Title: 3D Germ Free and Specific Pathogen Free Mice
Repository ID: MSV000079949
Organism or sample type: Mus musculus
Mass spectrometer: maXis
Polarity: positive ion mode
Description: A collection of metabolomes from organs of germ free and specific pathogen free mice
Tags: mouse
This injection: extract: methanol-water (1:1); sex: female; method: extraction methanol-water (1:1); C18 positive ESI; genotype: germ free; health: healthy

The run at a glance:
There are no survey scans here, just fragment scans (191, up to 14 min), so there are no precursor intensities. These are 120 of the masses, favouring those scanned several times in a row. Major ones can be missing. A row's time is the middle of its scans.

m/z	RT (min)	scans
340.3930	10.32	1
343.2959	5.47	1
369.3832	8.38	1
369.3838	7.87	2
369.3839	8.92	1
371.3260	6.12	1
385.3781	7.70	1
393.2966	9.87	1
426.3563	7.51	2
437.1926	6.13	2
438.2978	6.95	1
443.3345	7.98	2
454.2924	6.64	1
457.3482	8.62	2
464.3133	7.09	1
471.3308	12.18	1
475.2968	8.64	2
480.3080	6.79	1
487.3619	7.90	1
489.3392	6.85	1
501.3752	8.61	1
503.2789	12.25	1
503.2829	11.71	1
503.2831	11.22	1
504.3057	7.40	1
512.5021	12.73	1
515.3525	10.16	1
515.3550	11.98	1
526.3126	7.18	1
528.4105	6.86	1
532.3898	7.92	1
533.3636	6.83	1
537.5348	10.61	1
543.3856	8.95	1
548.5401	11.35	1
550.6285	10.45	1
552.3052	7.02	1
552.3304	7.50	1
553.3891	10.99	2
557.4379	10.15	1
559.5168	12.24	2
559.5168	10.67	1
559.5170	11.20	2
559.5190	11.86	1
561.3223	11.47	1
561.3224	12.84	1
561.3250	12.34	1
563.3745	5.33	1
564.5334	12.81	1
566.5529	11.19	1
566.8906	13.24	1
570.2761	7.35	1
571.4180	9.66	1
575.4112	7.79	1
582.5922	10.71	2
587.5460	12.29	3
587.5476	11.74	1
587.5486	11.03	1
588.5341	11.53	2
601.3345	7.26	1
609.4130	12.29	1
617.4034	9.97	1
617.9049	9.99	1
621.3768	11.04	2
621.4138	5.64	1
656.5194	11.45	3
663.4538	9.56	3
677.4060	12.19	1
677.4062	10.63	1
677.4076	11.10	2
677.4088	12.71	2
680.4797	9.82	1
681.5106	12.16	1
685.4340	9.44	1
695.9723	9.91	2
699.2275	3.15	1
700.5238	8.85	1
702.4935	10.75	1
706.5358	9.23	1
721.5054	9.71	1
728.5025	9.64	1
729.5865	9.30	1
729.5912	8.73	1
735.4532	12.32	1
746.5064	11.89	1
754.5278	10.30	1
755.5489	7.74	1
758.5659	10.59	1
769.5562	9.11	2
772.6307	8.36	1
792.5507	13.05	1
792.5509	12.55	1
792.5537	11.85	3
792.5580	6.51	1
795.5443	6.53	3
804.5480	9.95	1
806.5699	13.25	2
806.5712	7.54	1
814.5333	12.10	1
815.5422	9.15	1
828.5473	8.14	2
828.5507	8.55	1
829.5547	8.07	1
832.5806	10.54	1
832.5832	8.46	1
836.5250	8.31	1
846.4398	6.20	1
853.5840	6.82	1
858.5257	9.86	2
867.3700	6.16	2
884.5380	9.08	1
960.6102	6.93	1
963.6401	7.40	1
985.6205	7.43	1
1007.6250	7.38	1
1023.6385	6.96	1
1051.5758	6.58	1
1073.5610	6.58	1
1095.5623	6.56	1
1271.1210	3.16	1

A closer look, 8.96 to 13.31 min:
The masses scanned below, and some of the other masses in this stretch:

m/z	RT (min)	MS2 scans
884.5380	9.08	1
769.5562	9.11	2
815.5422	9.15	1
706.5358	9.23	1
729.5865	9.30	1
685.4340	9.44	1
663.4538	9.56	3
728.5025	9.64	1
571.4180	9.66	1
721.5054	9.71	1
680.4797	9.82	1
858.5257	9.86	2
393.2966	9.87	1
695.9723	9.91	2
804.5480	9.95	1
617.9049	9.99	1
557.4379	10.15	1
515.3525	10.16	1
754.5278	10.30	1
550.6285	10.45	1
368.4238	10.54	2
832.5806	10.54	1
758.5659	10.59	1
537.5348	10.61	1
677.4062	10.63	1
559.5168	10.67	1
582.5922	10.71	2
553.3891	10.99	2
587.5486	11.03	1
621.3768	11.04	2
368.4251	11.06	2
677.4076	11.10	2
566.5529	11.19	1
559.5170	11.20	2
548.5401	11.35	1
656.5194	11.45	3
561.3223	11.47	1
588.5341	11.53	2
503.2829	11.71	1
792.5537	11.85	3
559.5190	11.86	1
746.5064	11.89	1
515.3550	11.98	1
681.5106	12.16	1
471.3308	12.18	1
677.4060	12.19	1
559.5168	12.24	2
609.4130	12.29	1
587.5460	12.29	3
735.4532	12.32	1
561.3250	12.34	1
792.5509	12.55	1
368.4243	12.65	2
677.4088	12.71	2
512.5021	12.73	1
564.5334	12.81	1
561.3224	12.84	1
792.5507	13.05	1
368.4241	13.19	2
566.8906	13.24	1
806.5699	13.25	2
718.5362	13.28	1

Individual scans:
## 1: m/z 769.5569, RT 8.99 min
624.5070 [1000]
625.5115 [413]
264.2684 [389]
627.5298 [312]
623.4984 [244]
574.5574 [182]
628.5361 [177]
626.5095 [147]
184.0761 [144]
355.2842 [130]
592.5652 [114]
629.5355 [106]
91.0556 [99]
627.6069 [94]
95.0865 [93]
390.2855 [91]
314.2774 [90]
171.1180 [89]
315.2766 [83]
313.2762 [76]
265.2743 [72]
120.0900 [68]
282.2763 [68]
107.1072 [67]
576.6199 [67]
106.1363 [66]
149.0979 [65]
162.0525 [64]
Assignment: Losses from the precursor: C2H8NO4P to 628.5361, C6H10O4 to 623.4984. Fragments with one fitting formula: 95.0865 C7H11+.

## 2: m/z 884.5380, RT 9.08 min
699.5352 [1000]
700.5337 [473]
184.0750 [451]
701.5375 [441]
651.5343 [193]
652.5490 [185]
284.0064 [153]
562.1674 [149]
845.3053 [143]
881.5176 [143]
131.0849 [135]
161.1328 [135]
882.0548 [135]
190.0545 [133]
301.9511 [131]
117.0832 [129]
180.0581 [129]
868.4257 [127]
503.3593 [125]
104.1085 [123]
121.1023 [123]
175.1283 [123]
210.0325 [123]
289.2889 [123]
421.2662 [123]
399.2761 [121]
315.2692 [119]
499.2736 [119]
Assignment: phosphatidylserine; PS 44:10; C50H78NO10P; [M+H]+.
Peaks:
  131.0849: C10H11+
  161.1328: C12H17+
  284.0064: C11H9O7P+•
  289.2889: C21H37+
  315.2692: C22H35O+
  399.2761: C22H39O6+
  499.2736: C32H37NO4+•

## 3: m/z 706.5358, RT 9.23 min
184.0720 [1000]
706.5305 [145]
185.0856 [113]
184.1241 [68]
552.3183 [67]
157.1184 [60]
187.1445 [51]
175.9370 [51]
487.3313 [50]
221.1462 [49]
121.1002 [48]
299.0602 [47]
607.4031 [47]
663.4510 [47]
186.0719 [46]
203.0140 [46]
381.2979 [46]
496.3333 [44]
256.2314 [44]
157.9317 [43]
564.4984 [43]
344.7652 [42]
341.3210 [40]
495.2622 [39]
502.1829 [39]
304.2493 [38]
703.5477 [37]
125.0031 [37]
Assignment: Level 3: PC 30:0 | C38H76NO8P | [M+H]+.
Peaks:
  121.1002: C9H13+
  341.3210: C25H41+
  381.2979: C23H41O4+
  564.4984: C35H66NO4+
  706.5305: C38H77NO8P+ (precursor)

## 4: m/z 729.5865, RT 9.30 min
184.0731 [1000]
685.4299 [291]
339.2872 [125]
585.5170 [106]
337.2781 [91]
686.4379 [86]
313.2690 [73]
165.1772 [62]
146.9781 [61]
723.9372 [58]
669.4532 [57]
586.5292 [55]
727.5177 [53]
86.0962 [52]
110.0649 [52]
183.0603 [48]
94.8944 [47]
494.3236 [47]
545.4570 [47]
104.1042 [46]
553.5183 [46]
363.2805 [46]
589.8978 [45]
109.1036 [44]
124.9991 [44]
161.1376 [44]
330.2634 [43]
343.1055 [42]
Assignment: Likely the lipid SM 36:2;O2 (C41H81N2O6P, [M+H]+).
Peaks:
  86.0962: C5H12N+
  184.0731: C5H15NO4P+
  586.5292: C35H73NO3P+

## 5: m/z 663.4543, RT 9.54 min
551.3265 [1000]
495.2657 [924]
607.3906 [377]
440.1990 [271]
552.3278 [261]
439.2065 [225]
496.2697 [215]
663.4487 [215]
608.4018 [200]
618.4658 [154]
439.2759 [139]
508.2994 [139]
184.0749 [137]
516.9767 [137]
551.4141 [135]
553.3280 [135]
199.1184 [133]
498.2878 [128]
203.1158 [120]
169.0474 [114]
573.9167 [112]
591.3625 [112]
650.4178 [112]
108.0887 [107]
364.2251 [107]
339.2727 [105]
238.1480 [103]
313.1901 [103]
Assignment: [M+H]+ of C42H63O4P; probably Tris(2,4-di-tert-butylphenyl)phosphate, CC(C)(C)c1ccc(OP(=O)(Oc2ccc(C(C)(C)C)cc2C(C)(C)C)Oc2ccc(C(C)(C)C)cc2C(C)(C)C)c(C(C)(C)C)c1 or a near isomer. Likely class: Organic phosphoric acids and derivatives.
Possible structures for C42H63O4P [M+H]+ (probability):
  Tris(2,4-di-tert-butylphenyl)phosphate, CC(C)(C)c1ccc(OP(=O)(Oc2ccc(C(C)(C)C)cc2C(C)(C)C)Oc2ccc(C(C)(C)C)cc2C(C)(C)C)c(C(C)(C)C)c1: 43%
  tris(2,6-ditert-butylphenyl) phosphate, CC(C)(C)c1cccc(C(C)(C)C)c1OP(=O)(Oc1c(C(C)(C)C)cccc1C(C)(C)C)Oc1c(C(C)(C)C)cccc1C(C)(C)C: 4%
  tris(2,5-ditert-butylphenyl) phosphate, CC(C)(C)c1ccc(C(C)(C)C)c(OP(=O)(Oc2cc(C(C)(C)C)ccc2C(C)(C)C)Oc2cc(C(C)(C)C)ccc2C(C)(C)C)c1: 3%
  none of these: 50%
Peaks:
  495.2657: C30H40O4P+
  498.2878: C30H43O4P+•
  551.3265: C34H48O4P+
  591.3625: C37H52O4P+ (loss of C5H12)
  607.3906: C38H56O4P+ (loss of C4H8)
  608.4018: C38H57O4P+•
  663.4487: C42H64O4P+ (precursor)

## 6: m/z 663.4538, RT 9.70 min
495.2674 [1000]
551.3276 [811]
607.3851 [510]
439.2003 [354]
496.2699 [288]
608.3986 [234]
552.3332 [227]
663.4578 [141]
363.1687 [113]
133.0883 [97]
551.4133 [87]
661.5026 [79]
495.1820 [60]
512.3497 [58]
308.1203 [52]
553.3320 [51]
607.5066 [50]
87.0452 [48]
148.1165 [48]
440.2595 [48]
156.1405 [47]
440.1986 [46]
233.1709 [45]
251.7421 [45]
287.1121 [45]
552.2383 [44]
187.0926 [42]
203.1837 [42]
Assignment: Likely Tris(2,4-di-tert-butylphenyl)phosphate, CC(C)(C)c1ccc(OP(=O)(Oc2ccc(C(C)(C)C)cc2C(C)(C)C)Oc2ccc(C(C)(C)C)cc2C(C)(C)C)c(C(C)(C)C)c1 (C42H63O4P, [M+H]+). Likely class: Organic phosphoric acids and derivatives.
Possible structures for C42H63O4P [M+H]+ (probability):
  Tris(2,4-di-tert-butylphenyl)phosphate, CC(C)(C)c1ccc(OP(=O)(Oc2ccc(C(C)(C)C)cc2C(C)(C)C)Oc2ccc(C(C)(C)C)cc2C(C)(C)C)c(C(C)(C)C)c1: 80%
  none of these: 20%
Peaks:
  495.2674: C30H40O4P+
  551.3276: C34H48O4P+
  608.3986: C38H57O4P+•
  663.4578: C42H64O4P+ (precursor)

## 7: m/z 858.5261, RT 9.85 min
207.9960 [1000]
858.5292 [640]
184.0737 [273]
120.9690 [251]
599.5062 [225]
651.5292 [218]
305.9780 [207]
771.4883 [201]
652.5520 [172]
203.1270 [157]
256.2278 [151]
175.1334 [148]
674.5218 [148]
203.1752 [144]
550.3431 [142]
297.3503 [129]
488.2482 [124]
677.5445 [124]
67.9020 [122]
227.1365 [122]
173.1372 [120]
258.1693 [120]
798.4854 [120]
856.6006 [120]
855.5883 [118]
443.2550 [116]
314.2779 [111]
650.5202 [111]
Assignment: Tentative composition C46H78NNaO10P+. This scan alone may not settle the call.
Peaks:
  120.9690: C2H2O4P+
  175.1334: C9H19O3+
  203.1270: C10H19O4+
  256.2278: C15H30NO2+
  258.1693: C13H24NO4+
  297.3503: C21H45+
  550.3431: C32H50NNaO3P+
  798.4854: C44H72NaO9P+•
  858.5292: C46H78NNaO10P+ (precursor)

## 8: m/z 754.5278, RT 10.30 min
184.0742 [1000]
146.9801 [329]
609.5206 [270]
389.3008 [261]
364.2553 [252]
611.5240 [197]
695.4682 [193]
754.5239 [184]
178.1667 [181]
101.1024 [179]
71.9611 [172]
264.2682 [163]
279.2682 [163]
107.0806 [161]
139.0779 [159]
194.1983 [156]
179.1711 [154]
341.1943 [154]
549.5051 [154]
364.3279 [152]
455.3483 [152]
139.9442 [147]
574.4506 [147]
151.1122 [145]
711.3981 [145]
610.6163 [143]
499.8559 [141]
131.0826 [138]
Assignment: Fragments with one fitting formula: 151.1122 C10H15O+, 107.0806 C3H11N2O2+.

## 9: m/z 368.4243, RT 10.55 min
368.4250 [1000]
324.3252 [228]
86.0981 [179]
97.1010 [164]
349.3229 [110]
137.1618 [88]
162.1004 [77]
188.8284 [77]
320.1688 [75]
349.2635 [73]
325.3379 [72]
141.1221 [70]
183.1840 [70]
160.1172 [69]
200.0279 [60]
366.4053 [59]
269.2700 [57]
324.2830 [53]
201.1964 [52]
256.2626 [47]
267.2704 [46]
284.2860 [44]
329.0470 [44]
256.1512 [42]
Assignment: Tentative composition C25H54N+. This scan alone may not settle the call.

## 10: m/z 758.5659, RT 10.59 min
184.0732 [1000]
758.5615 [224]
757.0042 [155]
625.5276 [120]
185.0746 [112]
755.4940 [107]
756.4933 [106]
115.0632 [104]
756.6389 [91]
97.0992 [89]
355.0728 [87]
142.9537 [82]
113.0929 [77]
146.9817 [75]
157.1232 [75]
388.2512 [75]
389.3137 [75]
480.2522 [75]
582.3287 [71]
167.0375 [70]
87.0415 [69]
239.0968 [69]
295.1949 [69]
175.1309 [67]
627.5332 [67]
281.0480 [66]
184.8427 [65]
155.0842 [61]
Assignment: [M+H]+ of PC 34:2, C42H80NO8P.
Peaks:
  142.9537: C4O4P+
  157.1232: C9H17O2+
  184.0732: C5H15NO4P+
  627.5332: C41H71O4+
  758.5615: C42H81NO8P+ (precursor)

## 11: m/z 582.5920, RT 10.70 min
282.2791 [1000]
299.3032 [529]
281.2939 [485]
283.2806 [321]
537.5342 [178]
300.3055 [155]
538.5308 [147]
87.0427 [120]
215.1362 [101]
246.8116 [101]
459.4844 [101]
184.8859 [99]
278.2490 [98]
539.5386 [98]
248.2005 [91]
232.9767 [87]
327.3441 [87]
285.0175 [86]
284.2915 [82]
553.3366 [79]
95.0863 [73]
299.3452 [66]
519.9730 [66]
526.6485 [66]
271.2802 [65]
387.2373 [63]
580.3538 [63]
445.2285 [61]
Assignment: The ion is C36H76N3O2+. Another ion of the same compound would help confirm this.
Peaks:
  95.0863: C7H11+
  248.2005: C16H26NO+
  278.2490: C18H32NO+
  281.2939: C18H37N2+
  282.2791: C18H36NO+
  537.5342: C34H69N2O2+ (loss of C2H7N)
  538.5308: C33H68N3O2+ (loss of C3H8)

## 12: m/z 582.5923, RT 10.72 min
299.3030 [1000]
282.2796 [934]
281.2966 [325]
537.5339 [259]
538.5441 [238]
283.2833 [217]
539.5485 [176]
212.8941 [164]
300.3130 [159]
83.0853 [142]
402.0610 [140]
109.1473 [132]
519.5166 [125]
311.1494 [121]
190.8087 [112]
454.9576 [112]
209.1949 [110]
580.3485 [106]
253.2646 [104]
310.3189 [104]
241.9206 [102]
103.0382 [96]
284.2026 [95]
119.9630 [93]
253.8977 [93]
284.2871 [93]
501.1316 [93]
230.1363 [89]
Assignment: The ion is C36H76N3O2+. Another ion of the same compound would help confirm this.

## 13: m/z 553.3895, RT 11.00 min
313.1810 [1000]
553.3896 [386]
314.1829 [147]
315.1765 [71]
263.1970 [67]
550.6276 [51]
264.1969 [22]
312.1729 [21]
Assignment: Likely formula C30H58O5S ([M+Na]+, ion C30H58NaO5S+).
Possible structures for C30H58O5S [M+Na]+ (probability):
  Didodecyl 3,3'-sulphinylbispropionate, CCCCCCCCCCCCOC(=O)CC[S+]([O-])CCC(=O)OCCCCCCCCCCCC: 37%
  none of these: 63%
Peaks:
  263.1970: C15H28NaO2+
  313.1810: C15H30NaO3S+
  553.3896: C30H58NaO5S+ (precursor)

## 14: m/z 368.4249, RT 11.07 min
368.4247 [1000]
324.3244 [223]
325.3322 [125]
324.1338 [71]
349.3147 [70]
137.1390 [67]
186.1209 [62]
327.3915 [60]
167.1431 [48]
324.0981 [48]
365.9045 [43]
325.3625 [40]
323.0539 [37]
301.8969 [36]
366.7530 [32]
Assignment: Tentative composition C25H54N+. This scan alone may not settle the call.

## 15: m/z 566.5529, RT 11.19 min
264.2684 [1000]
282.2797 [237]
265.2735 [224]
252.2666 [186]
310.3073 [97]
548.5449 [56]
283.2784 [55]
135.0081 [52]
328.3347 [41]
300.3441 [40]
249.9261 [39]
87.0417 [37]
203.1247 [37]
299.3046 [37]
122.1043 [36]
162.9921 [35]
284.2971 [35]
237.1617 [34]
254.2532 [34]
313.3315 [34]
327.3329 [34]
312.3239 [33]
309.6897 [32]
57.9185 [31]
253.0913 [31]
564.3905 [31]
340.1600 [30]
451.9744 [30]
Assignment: Level 3: Cer 18:1;O2/18:0 | C36H71NO3 | [M+H]+.
Peaks:
  264.2684: C18H34N+
  282.2797: C18H36NO+

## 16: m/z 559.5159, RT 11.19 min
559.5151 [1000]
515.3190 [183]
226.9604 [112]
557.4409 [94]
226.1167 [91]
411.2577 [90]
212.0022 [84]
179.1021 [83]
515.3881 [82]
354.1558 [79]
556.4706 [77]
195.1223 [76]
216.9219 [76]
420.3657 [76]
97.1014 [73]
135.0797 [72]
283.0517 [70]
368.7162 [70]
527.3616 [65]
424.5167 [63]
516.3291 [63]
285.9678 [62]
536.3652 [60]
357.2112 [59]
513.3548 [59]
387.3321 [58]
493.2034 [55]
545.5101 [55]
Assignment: Tentative composition C34H68N2NaO2+. Another ion of the same compound would help confirm this.

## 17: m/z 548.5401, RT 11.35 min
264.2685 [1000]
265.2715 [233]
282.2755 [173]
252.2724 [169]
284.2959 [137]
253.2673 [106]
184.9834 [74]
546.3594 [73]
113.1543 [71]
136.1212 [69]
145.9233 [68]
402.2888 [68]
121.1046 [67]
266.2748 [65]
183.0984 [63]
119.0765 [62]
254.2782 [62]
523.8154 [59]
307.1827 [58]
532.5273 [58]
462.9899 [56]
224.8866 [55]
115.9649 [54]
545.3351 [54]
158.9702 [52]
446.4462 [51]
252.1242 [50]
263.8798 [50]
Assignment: ceramide; Cer 18:1;O2/18:0; C36H71NO3; [M+H-H2O]+.
Peaks:
  264.2685: C18H34N+
  284.2959: C18H38NO+

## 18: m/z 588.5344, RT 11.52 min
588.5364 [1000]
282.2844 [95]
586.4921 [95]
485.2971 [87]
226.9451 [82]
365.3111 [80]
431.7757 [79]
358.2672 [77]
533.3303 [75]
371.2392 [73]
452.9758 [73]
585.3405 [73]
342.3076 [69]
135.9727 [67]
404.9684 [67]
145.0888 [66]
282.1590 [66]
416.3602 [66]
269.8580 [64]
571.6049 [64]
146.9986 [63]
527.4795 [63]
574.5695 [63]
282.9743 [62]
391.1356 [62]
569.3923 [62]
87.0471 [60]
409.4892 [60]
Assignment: Tentative composition C36H71NNaO3+. Another ion of the same compound would help confirm this.

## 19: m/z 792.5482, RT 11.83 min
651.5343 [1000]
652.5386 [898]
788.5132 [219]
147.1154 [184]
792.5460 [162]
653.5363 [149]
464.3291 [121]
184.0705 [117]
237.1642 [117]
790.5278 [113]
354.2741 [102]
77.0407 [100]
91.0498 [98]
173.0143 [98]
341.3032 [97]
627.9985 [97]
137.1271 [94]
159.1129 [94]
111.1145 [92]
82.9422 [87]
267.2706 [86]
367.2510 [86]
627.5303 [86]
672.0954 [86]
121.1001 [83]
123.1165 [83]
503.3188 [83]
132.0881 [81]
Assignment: Tentative composition C45H79NO8P+.

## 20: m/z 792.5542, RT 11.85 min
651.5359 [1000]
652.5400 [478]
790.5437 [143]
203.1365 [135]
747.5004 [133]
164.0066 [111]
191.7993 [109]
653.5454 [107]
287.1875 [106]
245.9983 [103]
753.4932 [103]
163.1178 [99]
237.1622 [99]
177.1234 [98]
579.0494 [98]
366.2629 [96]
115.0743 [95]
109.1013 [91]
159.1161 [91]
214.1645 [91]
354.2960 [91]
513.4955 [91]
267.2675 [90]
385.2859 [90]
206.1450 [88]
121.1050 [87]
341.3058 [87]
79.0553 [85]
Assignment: Lipid: PE 40:6 (C45H78NO8P, [M+H]+).
Peaks:
  109.1013: C8H13+
  159.1161: C12H15+
  237.1622: C11H26O3P+
  267.2675: C18H35O+
  287.1875: C18H25NO2+•
  341.3058: C21H41O3+
  366.2629: C21H36NO4+
  385.2859: C22H42O3P+
  651.5359: C43H71O4+
  747.5004: C43H72O8P+ (loss of C2H7N)

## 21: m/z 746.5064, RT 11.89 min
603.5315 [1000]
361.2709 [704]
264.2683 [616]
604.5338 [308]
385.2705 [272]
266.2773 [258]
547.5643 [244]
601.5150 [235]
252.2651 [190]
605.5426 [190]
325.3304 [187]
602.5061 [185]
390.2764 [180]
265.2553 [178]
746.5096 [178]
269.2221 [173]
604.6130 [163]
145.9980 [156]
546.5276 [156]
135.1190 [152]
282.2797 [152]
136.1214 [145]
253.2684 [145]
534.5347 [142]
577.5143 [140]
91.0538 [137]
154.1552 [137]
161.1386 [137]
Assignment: Fragments with one fitting formula: 91.0538 C7H7+.

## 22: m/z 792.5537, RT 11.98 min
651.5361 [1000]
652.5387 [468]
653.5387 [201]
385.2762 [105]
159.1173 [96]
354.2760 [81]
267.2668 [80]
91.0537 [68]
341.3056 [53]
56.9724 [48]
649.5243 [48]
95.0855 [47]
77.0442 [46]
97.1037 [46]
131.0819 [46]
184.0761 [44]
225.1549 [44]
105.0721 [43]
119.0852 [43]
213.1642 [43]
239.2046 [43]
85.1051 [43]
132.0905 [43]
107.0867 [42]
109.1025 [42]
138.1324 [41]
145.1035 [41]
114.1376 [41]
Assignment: Lipid: PE 40:6 (C45H78NO8P, [M+H]+).
Peaks:
  91.0537: C7H7+
  95.0855: C7H11+
  119.0852: C9H11+
  159.1173: C12H15+
  213.1642: C16H21+
  267.2668: C18H35O+
  341.3056: C21H41O3+
  354.2760: C17H41NO4P+
  651.5361: C43H71O4+

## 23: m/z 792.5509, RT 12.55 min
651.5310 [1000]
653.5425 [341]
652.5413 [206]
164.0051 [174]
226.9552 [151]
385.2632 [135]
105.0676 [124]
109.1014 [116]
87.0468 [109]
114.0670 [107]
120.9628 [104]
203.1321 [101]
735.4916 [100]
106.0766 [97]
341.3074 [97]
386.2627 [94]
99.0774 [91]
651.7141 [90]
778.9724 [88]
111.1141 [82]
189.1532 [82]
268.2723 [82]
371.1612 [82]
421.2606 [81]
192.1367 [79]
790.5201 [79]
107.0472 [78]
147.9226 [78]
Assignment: Level 3: PE 40:6 | C45H78NO8P | [M+H]+.
Peaks:
  109.1014: C8H13+
  371.1612: C18H28O6P+
  652.5413: C39H75NO4P+
  735.4916: C42H72O8P+ (loss of C3H7N)

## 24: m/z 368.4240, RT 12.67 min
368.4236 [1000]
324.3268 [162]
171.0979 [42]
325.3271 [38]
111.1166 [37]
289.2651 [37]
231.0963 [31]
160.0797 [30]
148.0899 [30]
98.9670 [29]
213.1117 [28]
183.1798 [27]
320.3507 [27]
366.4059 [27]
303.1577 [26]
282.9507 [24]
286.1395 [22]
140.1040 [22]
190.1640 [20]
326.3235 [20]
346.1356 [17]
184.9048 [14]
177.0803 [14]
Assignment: Tentative composition C25H54N+. This scan alone may not settle the call.

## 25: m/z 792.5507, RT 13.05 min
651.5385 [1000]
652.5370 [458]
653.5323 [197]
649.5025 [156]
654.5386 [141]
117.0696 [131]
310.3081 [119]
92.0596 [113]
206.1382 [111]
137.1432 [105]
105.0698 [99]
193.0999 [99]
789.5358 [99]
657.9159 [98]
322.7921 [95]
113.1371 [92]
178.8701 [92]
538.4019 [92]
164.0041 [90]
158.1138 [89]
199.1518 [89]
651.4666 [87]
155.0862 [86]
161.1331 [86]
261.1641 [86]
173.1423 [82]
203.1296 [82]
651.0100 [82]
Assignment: Level 3: PE 40:6 | C45H78NO8P | [M+H]+.
Peaks:
  105.0698: C8H9+
  117.0696: C9H9+
  155.0862: C12H11+
  161.1331: C12H17+
  193.0999: C8H18O3P+
  206.1382: C9H20NO4+
  261.1641: C20H21+
  538.4019: C31H57NO4P+
  651.5385: C43H71O4+

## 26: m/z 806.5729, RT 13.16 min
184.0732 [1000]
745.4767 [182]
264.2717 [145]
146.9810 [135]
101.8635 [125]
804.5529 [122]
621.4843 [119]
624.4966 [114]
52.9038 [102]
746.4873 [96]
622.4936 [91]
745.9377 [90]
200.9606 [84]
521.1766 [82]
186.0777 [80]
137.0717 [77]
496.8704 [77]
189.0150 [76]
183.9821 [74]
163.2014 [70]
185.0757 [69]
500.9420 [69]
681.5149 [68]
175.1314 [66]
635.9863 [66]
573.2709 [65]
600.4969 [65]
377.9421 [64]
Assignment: A weak lead: PC 38:6, C46H80NO8P, [M+H]+. This scan alone may not settle the call.
Peaks:
  184.0732: C5H15NO4P+
  189.0150: C3H10O7P+
  600.4969: C38H66NO4+
  622.4936: C37H69NO4P+

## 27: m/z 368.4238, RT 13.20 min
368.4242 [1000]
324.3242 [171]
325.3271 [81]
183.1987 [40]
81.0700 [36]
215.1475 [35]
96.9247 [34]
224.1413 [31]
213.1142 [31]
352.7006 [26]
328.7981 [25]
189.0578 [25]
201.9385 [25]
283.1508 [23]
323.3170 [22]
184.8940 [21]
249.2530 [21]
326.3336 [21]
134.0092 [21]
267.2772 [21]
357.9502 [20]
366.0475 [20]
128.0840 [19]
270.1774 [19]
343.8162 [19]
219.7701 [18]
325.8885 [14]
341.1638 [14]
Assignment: Tentative composition C25H54N+. This scan alone may not settle the call.

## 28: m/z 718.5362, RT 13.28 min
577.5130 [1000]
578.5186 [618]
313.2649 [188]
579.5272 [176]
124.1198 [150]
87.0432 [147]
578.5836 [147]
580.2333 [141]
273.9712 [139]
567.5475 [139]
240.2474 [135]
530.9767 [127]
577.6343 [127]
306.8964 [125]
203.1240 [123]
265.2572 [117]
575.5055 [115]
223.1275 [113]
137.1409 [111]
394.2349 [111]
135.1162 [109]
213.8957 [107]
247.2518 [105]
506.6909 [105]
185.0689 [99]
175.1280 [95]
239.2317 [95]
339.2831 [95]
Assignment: The ion is C39H77NO8P+. Likely class: Glycerophospholipids.
Peaks:
  87.0432: C4H7O2+
  135.1162: C10H15+
  394.2349: C18H37NO6P+
  575.5055: C37H67O4+
  578.5836: C38H76NO2+

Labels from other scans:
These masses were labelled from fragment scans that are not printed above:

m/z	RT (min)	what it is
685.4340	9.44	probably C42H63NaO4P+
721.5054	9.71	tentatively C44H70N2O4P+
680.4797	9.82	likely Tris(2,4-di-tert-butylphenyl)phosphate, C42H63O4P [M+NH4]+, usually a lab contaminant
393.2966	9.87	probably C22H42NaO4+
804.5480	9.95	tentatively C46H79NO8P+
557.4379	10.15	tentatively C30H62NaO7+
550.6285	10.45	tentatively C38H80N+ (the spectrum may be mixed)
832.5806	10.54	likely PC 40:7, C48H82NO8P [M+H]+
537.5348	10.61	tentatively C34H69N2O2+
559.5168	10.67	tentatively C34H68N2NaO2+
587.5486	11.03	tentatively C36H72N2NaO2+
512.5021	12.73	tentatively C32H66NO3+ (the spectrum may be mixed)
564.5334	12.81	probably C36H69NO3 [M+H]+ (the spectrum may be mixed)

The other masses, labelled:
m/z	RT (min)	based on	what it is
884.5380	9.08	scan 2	PS 44:10, C50H78NO10P [M+H]+
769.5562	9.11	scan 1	unknown
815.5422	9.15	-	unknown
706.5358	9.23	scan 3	PC 30:0, C38H76NO8P [M+H]+
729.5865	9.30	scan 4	likely SM 36:2;O2, C41H81N2O6P [M+H]+
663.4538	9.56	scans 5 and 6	likely Tris(2,4-di-tert-butylphenyl)phosphate or an isomer, C42H63O4P [M+H]+, usually a lab contaminant
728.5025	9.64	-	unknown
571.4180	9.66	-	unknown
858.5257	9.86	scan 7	tentatively C46H78NNaO10P+
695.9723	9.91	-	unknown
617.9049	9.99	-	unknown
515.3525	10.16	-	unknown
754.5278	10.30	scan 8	unknown
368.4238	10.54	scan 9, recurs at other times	tentatively C25H54N+ (perhaps background, or a peak's tail)
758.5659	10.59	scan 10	PC 34:2, C42H80NO8P [M+H]+
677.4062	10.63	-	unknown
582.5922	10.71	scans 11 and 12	probably C36H76N3O2+
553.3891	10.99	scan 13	probably C30H58O5S [M+Na]+
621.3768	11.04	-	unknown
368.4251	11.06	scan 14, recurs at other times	tentatively C25H54N+ (perhaps background, or a peak's tail)
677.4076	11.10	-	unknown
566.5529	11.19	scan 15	Cer 18:1;O2/18:0, C36H71NO3 [M+H]+
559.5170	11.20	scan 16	tentatively C34H68N2NaO2+
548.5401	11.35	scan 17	Cer 18:1;O2/18:0, C36H71NO3 [M+H-H2O]+
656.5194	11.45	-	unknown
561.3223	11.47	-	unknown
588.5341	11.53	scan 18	tentatively C36H71NNaO3+
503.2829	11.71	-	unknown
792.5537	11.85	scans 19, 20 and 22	PE 40:6, C45H78NO8P [M+H]+
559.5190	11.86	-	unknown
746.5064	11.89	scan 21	unknown
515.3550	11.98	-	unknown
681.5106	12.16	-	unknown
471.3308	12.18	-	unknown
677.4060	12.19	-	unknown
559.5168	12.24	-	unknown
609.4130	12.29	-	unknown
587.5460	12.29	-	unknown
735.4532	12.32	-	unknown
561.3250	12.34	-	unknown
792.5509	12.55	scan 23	PE 40:6, C45H78NO8P [M+H]+
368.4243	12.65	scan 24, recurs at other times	tentatively C25H54N+ (perhaps background, or a peak's tail)
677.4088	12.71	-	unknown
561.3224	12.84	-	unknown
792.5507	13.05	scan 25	PE 40:6, C45H78NO8P [M+H]+
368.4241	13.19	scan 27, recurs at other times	tentatively C25H54N+ (perhaps background, or a peak's tail)
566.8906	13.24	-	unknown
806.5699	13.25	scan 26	tentatively PC 38:6, C46H80NO8P [M+H]+
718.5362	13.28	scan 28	C39H77NO8P+